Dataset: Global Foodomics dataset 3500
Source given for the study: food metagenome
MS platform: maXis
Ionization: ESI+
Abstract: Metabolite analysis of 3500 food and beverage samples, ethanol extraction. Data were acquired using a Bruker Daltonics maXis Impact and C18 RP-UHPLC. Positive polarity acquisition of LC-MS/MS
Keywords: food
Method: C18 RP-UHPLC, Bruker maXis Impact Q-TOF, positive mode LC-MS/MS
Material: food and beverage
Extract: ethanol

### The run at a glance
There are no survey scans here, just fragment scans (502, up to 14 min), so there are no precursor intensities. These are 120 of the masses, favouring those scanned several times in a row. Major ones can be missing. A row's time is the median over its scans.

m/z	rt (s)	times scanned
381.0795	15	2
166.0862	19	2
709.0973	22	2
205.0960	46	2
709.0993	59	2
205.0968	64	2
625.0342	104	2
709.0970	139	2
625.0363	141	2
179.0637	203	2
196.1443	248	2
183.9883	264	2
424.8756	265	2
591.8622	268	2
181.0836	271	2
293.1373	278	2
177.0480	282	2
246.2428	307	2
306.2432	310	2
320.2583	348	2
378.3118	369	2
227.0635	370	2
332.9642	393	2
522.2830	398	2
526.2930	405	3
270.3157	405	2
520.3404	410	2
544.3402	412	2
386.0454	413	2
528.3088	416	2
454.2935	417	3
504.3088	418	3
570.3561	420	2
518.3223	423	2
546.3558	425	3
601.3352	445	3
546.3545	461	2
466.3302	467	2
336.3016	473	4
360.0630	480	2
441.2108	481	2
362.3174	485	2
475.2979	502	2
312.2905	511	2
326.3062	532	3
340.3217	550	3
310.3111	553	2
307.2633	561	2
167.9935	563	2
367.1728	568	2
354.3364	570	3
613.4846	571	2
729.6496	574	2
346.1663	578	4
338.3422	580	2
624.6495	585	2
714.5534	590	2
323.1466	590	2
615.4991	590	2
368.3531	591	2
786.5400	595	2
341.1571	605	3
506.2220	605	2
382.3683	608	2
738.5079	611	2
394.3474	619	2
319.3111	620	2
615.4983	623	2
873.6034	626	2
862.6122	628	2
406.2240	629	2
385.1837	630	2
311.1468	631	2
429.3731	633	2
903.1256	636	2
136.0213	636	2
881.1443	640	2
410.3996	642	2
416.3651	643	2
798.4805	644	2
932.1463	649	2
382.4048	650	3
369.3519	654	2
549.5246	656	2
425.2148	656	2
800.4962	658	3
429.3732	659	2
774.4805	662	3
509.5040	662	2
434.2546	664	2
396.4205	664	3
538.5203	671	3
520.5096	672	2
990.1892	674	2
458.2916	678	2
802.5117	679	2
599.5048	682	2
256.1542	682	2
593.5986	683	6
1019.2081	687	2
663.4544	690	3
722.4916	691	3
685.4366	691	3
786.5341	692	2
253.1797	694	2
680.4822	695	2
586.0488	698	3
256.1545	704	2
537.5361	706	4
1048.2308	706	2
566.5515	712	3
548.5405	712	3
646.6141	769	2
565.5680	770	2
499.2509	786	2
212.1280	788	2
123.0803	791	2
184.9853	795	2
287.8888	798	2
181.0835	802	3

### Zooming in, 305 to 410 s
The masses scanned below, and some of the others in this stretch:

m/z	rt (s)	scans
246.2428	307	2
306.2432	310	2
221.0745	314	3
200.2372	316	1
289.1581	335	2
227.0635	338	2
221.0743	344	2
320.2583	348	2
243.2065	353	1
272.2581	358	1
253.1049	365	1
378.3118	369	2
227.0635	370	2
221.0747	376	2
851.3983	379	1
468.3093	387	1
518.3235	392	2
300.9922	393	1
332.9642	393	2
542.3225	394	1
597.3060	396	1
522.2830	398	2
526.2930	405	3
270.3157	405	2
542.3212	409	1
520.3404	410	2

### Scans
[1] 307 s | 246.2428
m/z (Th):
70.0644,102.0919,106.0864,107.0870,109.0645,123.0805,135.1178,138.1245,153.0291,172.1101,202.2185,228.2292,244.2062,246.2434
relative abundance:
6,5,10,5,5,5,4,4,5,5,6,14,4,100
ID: Tentative composition C14H32NO2+.

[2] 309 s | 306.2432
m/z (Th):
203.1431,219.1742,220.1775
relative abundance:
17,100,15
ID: Ion formula C19H32NO2+; adduct and structure open. Likely class: Benzene and substituted derivatives.
Peak assignments: 203.1431 C14H19O+; 219.1742 C15H23O+ (C4H9NO lost)

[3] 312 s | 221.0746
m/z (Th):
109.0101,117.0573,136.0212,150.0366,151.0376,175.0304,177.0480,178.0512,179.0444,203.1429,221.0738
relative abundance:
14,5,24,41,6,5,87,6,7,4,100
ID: [M+H]+, C11H12N2OS, c1ccc2sc(N3CCOCC3)nc2c1, 2-(4-Morpholinyl)benzothiazole [level 2] Regioisomers cannot be ruled out by MS2.
Peak assignments: 136.0212 C7H6NS+ from *c1nc2ccccc2s1; 150.0366 C8H8NS+ (C3H5NO lost); 177.0480 C9H9N2S+ (C2H4O lost); 221.0738 precursor

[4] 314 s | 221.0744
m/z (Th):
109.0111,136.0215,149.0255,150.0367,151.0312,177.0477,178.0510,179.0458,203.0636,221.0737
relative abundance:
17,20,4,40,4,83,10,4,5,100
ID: 2-(4-Morpholinyl)benzothiazole, C11H12N2OS, [M+H]+, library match (level 2). SMILES c1ccc2sc(N3CCOCC3)nc2c1 No standard was run, so an isomer is possible.
Peak assignments: 136.0215 C7H6NS+ from *c1nc2ccccc2s1; 150.0367 C8H8NS+ (C3H5NO lost); 177.0477 C9H9N2S+ (C2H4O lost); 203.0636 C11H11N2S+ (H2O lost); 221.0737 precursor

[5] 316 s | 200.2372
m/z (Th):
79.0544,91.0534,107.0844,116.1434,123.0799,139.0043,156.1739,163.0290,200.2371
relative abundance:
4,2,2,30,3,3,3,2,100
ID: Tentative composition C13H30N+. This scan alone may not settle the call.
Peak assignments: 116.1434 C7H18N+ (C6H12 lost); 156.1739 C10H22N+ (C3H8 lost); 200.2371 precursor

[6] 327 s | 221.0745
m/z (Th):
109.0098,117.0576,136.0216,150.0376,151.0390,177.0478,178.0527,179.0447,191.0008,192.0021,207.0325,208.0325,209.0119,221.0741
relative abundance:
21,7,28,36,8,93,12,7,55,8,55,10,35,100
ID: Tentatively 2-(4-Morpholinyl)benzothiazole, c1ccc2sc(N3CCOCC3)nc2c1 (C11H12N2OS, [M+H]+).
Peak assignments: 109.0098 C6H5S+; 136.0216 C7H6NS+ (C4H7NO lost); 150.0376 C8H8NS+ (C3H5NO lost); 177.0478 C9H9N2S+ (C2H4O lost); 221.0741 precursor
Ranked candidates for C11H12N2OS [M+H]+: 2-(4-Morpholinyl)benzothiazole, c1ccc2sc(N3CCOCC3)nc2c1: 60%; none of these: 40%

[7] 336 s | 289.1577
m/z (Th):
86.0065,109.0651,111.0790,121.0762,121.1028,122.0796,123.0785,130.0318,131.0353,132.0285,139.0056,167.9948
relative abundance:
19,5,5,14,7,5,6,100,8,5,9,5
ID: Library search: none. Candidate ion formulas, none certain: C13H25N2O3S+ 0.08.

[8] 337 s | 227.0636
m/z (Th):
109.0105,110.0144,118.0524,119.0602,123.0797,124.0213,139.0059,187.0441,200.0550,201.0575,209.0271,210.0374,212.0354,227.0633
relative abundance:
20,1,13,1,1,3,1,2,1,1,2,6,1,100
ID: C13H11N2S+; most likely C13H10N2S as [M+H]+. No structure assigned.
Peak assignments: 109.0105 C6H5S+; 118.0524 C7H6N2+•; 119.0602 C7H7N2+; 124.0213 C6H6NS+; 210.0374 C13H8NS+ (NH3 lost); 227.0633 precursor
Ranked candidates for C13H10N2S [M+H]+: 4-(1,3-benzothiazol-2-yl)aniline, Nc1ccc(-c2nc3ccccc3s2)cc1: 31%; none of these: 69%

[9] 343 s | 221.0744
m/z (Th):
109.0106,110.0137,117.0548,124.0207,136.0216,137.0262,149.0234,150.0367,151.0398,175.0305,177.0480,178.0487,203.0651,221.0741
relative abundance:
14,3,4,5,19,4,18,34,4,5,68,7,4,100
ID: 2-(4-Morpholinyl)benzothiazole, C11H12N2OS, [M+H]+, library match (level 2). SMILES c1ccc2sc(N3CCOCC3)nc2c1.
Peak assignments: 124.0207 C6H6NS+ (C5H7NO lost); 136.0216 C7H6NS+ from *c1nc2ccccc2s1; 150.0367 C8H8NS+ (C3H5NO lost); 177.0480 C9H9N2S+ (C2H4O lost); 221.0741 precursor

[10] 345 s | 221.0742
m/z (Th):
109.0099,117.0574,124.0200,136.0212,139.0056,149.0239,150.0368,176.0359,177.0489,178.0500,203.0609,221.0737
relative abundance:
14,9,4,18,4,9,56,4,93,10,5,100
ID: Putatively 2-(4-Morpholinyl)benzothiazole (C11H12N2OS, [M+H]+): c1ccc2sc(N3CCOCC3)nc2c1 No standard was run, so an isomer is possible.
Peak assignments: 136.0212 C7H6NS+ from *c1nc2ccccc2s1; 150.0368 C8H8NS+ (C3H5NO lost); 177.0489 C9H9N2S+ (C2H4O lost); 221.0737 precursor

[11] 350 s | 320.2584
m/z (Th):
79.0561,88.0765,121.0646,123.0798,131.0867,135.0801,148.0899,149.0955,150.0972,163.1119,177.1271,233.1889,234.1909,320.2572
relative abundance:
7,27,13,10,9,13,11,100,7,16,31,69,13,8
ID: C20H34NO2+; most likely C20H33NO2 as [M+H]+. No structure assigned.
Peak assignments: 88.0765 C4H10NO+; 121.0646 C8H9O+; 135.0801 C9H11O+; 149.0955 C10H13O+; 163.1119 C11H15O+; 177.1271 C12H17O+; 233.1889 C16H25O+ (C4H9NO lost); 320.2572 precursor

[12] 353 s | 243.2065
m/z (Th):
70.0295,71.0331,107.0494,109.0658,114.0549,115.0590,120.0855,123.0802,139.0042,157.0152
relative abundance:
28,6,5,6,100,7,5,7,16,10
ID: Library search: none. Candidate ion formulas, none certain: C13H27N2O2+ 0.49. Small ions: 114.0549 C5H8NO2+, 70.0295 C3H4NO+.

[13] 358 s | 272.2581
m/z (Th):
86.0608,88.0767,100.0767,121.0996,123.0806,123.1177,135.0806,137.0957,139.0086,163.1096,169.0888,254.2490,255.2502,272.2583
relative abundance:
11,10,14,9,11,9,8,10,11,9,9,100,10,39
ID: Tentative composition C16H34NO2+.
Peak assignments: 86.0608 C4H8NO+; 123.1177 C9H15+; 137.0957 C9H13O+; 254.2490 C16H32NO+ (H2O lost); 272.2583 precursor

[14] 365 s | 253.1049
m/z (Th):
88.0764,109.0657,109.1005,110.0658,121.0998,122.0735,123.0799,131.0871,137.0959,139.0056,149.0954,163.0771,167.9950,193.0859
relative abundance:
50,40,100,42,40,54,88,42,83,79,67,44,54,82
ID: Tentative composition C11H18NaO5+.
Peak assignments: 109.0657 C7H9O+; 109.1005 C8H13+; 122.0735 C8H10O+•; 137.0959 C9H13O+; 149.0954 C10H13O+; 193.0859 C11H13O3+

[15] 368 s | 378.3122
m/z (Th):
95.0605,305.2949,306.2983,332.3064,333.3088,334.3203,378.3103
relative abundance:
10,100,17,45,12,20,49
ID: C22H40N3O2+; most likely C22H39N3O2 as [M+H]+. No structure assigned.
Peak assignments: 95.0605 C5H7N2+; 305.2949 C20H37N2+ (C2H3NO2 lost); 332.3064 C21H38N3+ (CH2O2 lost); 334.3203 C21H40N3+ (CO2 lost); 378.3103 precursor
Ranked candidates for C22H39N3O2 [M+H]+: CCCCCCCCCCCCCCCC1NC(C(=O)O)Cc2[nH]cnc21 (in silico): 19%; none of these: 81%

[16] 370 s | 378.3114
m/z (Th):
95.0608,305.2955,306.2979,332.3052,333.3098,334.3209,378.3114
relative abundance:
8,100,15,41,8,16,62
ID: C22H40N3O2+; most likely C22H39N3O2 as [M+H]+. No structure assigned.
Peak assignments: 95.0608 C5H7N2+; 305.2955 C20H37N2+ (C2H3NO2 lost); 332.3052 C21H38N3+ (CH2O2 lost); 334.3209 C21H40N3+ (CO2 lost); 378.3114 precursor
Ranked candidates for C22H39N3O2 [M+H]+: CCCCCCCCCCCCCCCC1NC(C(=O)O)Cc2[nH]cnc21 (in silico): 19%; none of these: 81%

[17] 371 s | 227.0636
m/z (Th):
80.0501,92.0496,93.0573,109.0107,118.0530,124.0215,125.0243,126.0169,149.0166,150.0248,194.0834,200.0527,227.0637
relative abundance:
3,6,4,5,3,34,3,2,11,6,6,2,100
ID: Tentatively N-phenyl-1,3-benzothiazol-2-amine, c1ccc(Nc2nc3ccccc3s2)cc1 (C13H10N2S, [M+H]+).
Peak assignments: 80.0501 C5H6N+; 92.0496 C6H6N+; 93.0573 C6H7N+•; 109.0107 C6H5S+; 124.0215 C6H6NS+; 149.0166 C7H5N2S+ (C6H6 lost); 150.0248 C7H6N2S+•; 194.0834 C13H10N2+•; 200.0527 C12H10NS+ (HCN lost); 227.0637 precursor
Ranked candidates for C13H10N2S [M+H]+: N-phenyl-1,3-benzothiazol-2-amine, c1ccc(Nc2nc3ccccc3s2)cc1: 56%; none of these: 44%

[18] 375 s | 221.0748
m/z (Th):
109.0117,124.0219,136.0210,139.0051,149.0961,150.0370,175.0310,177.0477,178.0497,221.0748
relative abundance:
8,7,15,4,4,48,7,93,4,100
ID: Neutral formula C11H12N2OS ([M+H]+); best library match 2-(4-Morpholinyl)benzothiazole, SMILES s1c(N2CCOCC2)nc2ccccc12. Stereochemistry is not determined.
Peak assignments: 124.0219 C6H6NS+ (C5H7NO lost); 136.0210 C7H6NS+ from *c1nc2ccccc2s1; 150.0370 C8H8NS+ (C3H5NO lost); 177.0477 C9H9N2S+ (C2H4O lost); 221.0748 precursor

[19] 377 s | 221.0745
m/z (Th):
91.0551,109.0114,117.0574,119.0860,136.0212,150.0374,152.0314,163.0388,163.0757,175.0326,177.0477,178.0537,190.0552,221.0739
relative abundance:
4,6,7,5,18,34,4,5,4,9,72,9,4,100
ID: 2-(4-Morpholinyl)benzothiazole, C11H12N2OS, [M+H]+, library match (level 2). SMILES c1ccc2sc(N3CCOCC3)nc2c1.
Peak assignments: 136.0212 C7H6NS+ from *c1nc2ccccc2s1; 150.0374 C8H8NS+ (C3H5NO lost); 175.0326 C9H7N2S+ (C2H6O lost); 177.0477 C9H9N2S+ (C2H4O lost); 221.0739 precursor

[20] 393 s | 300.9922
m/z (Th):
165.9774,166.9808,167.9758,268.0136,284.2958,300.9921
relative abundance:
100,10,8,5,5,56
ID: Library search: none. Candidate ion formulas, none certain: C10H6FN2O6S+ 0.64. Top candidate: [M+H]+ of C10H5FN2O6S.

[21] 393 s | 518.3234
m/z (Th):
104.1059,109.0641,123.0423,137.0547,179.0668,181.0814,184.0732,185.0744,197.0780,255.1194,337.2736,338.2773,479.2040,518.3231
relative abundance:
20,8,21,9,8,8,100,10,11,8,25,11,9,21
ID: [M+H]+ of LPC 18:3, C26H48NO7P (rule-based lipid annotation). Double-bond position and branching are not determined.
Peak assignments: 109.0641 C7H9O+; 184.0732 C5H15NO4P+; 337.2736 C21H37O3+; 518.3231 precursor

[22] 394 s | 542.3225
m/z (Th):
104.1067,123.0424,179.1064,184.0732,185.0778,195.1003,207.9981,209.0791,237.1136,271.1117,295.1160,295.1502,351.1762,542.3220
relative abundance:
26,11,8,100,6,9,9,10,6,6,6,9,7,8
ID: Fragments are those of a lysophosphatidylcholine. Mass fits LPC 20:5, C28H48NO7P, as [M+H]+.
Peak assignments: 104.1067 C5H14NO+; 179.1064 C11H15O2+; 184.0732 C5H15NO4P+; 271.1117 C20H15O+; 542.3220 precursor

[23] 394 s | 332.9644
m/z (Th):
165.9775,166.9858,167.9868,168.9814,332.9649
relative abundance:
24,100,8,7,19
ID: Reads as inorganic or metal-containing ion.

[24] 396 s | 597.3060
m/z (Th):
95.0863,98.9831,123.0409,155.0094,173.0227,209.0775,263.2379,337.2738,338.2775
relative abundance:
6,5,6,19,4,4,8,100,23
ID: A weak lead: LPI 18:2, C27H49O12P, [M+H]+. This scan alone may not settle the call.
Peak assignments: 95.0863 C7H11+; 155.0094 C3H8O5P+; 263.2379 C18H31O+; 337.2738 C21H37O3+

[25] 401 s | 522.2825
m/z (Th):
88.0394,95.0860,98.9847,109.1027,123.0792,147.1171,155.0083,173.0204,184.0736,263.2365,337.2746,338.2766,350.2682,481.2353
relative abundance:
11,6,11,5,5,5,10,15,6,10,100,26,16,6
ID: Likely the lipid LPS 18:2 (C24H44NO9P, [M+H]+).
Peak assignments: 88.0394 C3H6NO2+; 95.0860 C7H11+; 98.9847 H4O4P+; 147.1171 C11H15+; 173.0204 C3H10O6P+; 184.0736 C5H15NO4P+; 263.2365 C18H31O+; 337.2746 C21H37O3+; 350.2682 C21H36NO3+

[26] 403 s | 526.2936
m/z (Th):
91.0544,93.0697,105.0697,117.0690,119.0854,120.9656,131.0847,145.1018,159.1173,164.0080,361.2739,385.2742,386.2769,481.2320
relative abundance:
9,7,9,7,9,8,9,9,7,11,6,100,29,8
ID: Level 3: LPE 22:6 | C27H44NO7P | [M+H]+.
Peak assignments: 91.0544 C7H7+; 93.0697 C7H9+; 105.0697 C8H9+; 117.0690 C9H9+; 119.0854 C9H11+; 131.0847 C10H11+; 145.1018 C11H13+; 159.1173 C12H15+; 361.2739 C23H37O3+; 385.2742 C25H37O3+

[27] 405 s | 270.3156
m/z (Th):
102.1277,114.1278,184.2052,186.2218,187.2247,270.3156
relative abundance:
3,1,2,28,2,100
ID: Ion formula C18H40N+; adduct and structure open. Likely class: Organonitrogen compounds. Possibly formed in the source.
Peak assignments: 102.1277 C6H16N+; 114.1278 C7H16N+; 184.2052 C12H26N+ (C6H14 lost); 186.2218 C12H28N+ (C6H12 lost); 270.3156 precursor

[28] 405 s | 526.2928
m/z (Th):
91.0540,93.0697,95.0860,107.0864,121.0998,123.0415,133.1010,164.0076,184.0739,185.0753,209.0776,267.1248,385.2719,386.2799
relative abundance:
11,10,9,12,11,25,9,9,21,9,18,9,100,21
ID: Ion formula C27H45NO7P+; adduct and structure open.

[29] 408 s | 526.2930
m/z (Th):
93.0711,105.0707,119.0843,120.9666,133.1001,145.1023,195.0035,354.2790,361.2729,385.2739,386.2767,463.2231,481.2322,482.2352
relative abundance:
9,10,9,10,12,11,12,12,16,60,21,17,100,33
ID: LPE 22:6, C27H44NO7P, [M+H]+; lysophosphatidylethanolamine by its class-specific fragments. The chain is known only by its carbons and double bonds.
Peak assignments: 105.0707 C8H9+; 354.2790 C24H36NO+; 361.2729 C23H37O3+; 385.2739 C25H37O3+; 463.2231 C25H36O6P+; 481.2322 C25H38O7P+ (C2H7N lost)

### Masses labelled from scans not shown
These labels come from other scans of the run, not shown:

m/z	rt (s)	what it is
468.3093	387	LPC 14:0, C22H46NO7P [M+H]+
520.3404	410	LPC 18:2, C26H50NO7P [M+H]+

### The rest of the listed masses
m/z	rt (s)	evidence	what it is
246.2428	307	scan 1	tentatively C14H32NO2+
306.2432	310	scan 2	C19H32NO2+
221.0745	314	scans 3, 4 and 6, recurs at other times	putatively 2-(4-Morpholinyl)benzothiazole, C11H12N2OS [M+H]+, usually a lab contaminant (perhaps background, or a peak's tail)
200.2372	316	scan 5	tentatively C13H30N+
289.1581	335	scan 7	not assigned
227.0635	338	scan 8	probably C13H10N2S [M+H]+
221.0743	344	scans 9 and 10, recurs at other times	putatively 2-(4-Morpholinyl)benzothiazole, C11H12N2OS [M+H]+, usually a lab contaminant (perhaps background, or a peak's tail)
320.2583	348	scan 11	probably C20H33NO2 [M+H]+
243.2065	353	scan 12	not assigned
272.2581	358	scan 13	tentatively C16H34NO2+
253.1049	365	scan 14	tentatively C11H18NaO5+
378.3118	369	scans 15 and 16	probably C22H39N3O2 [M+H]+
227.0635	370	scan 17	tentatively N-phenyl-1,3-benzothiazol-2-amine, C13H10N2S [M+H]+, usually a lab contaminant
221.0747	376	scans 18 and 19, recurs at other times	putatively 2-(4-Morpholinyl)benzothiazole, C11H12N2OS [M+H]+, usually a lab contaminant (perhaps background, or a peak's tail)
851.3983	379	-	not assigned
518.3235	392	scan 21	LPC 18:3, C26H48NO7P [M+H]+
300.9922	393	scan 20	not assigned
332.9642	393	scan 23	probably an inorganic or metal-containing ion
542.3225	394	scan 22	LPC 20:5, C28H48NO7P [M+H]+
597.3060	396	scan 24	tentatively LPI 18:2, C27H49O12P [M+H]+
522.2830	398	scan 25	likely LPS 18:2, C24H44NO9P [M+H]+
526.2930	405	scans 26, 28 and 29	LPE 22:6, C27H44NO7P [M+H]+
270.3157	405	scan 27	C18H40N+
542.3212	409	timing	probably [M+Na]+ of the molecule that gives 520.3404 (LPC 18:2)

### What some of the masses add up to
- At 410 s, 2 masses probably come from one molecule, LPC 18:2 (C26H50NO7P): 520.3404 [M+H]+ and 542.3212 [M+Na]+.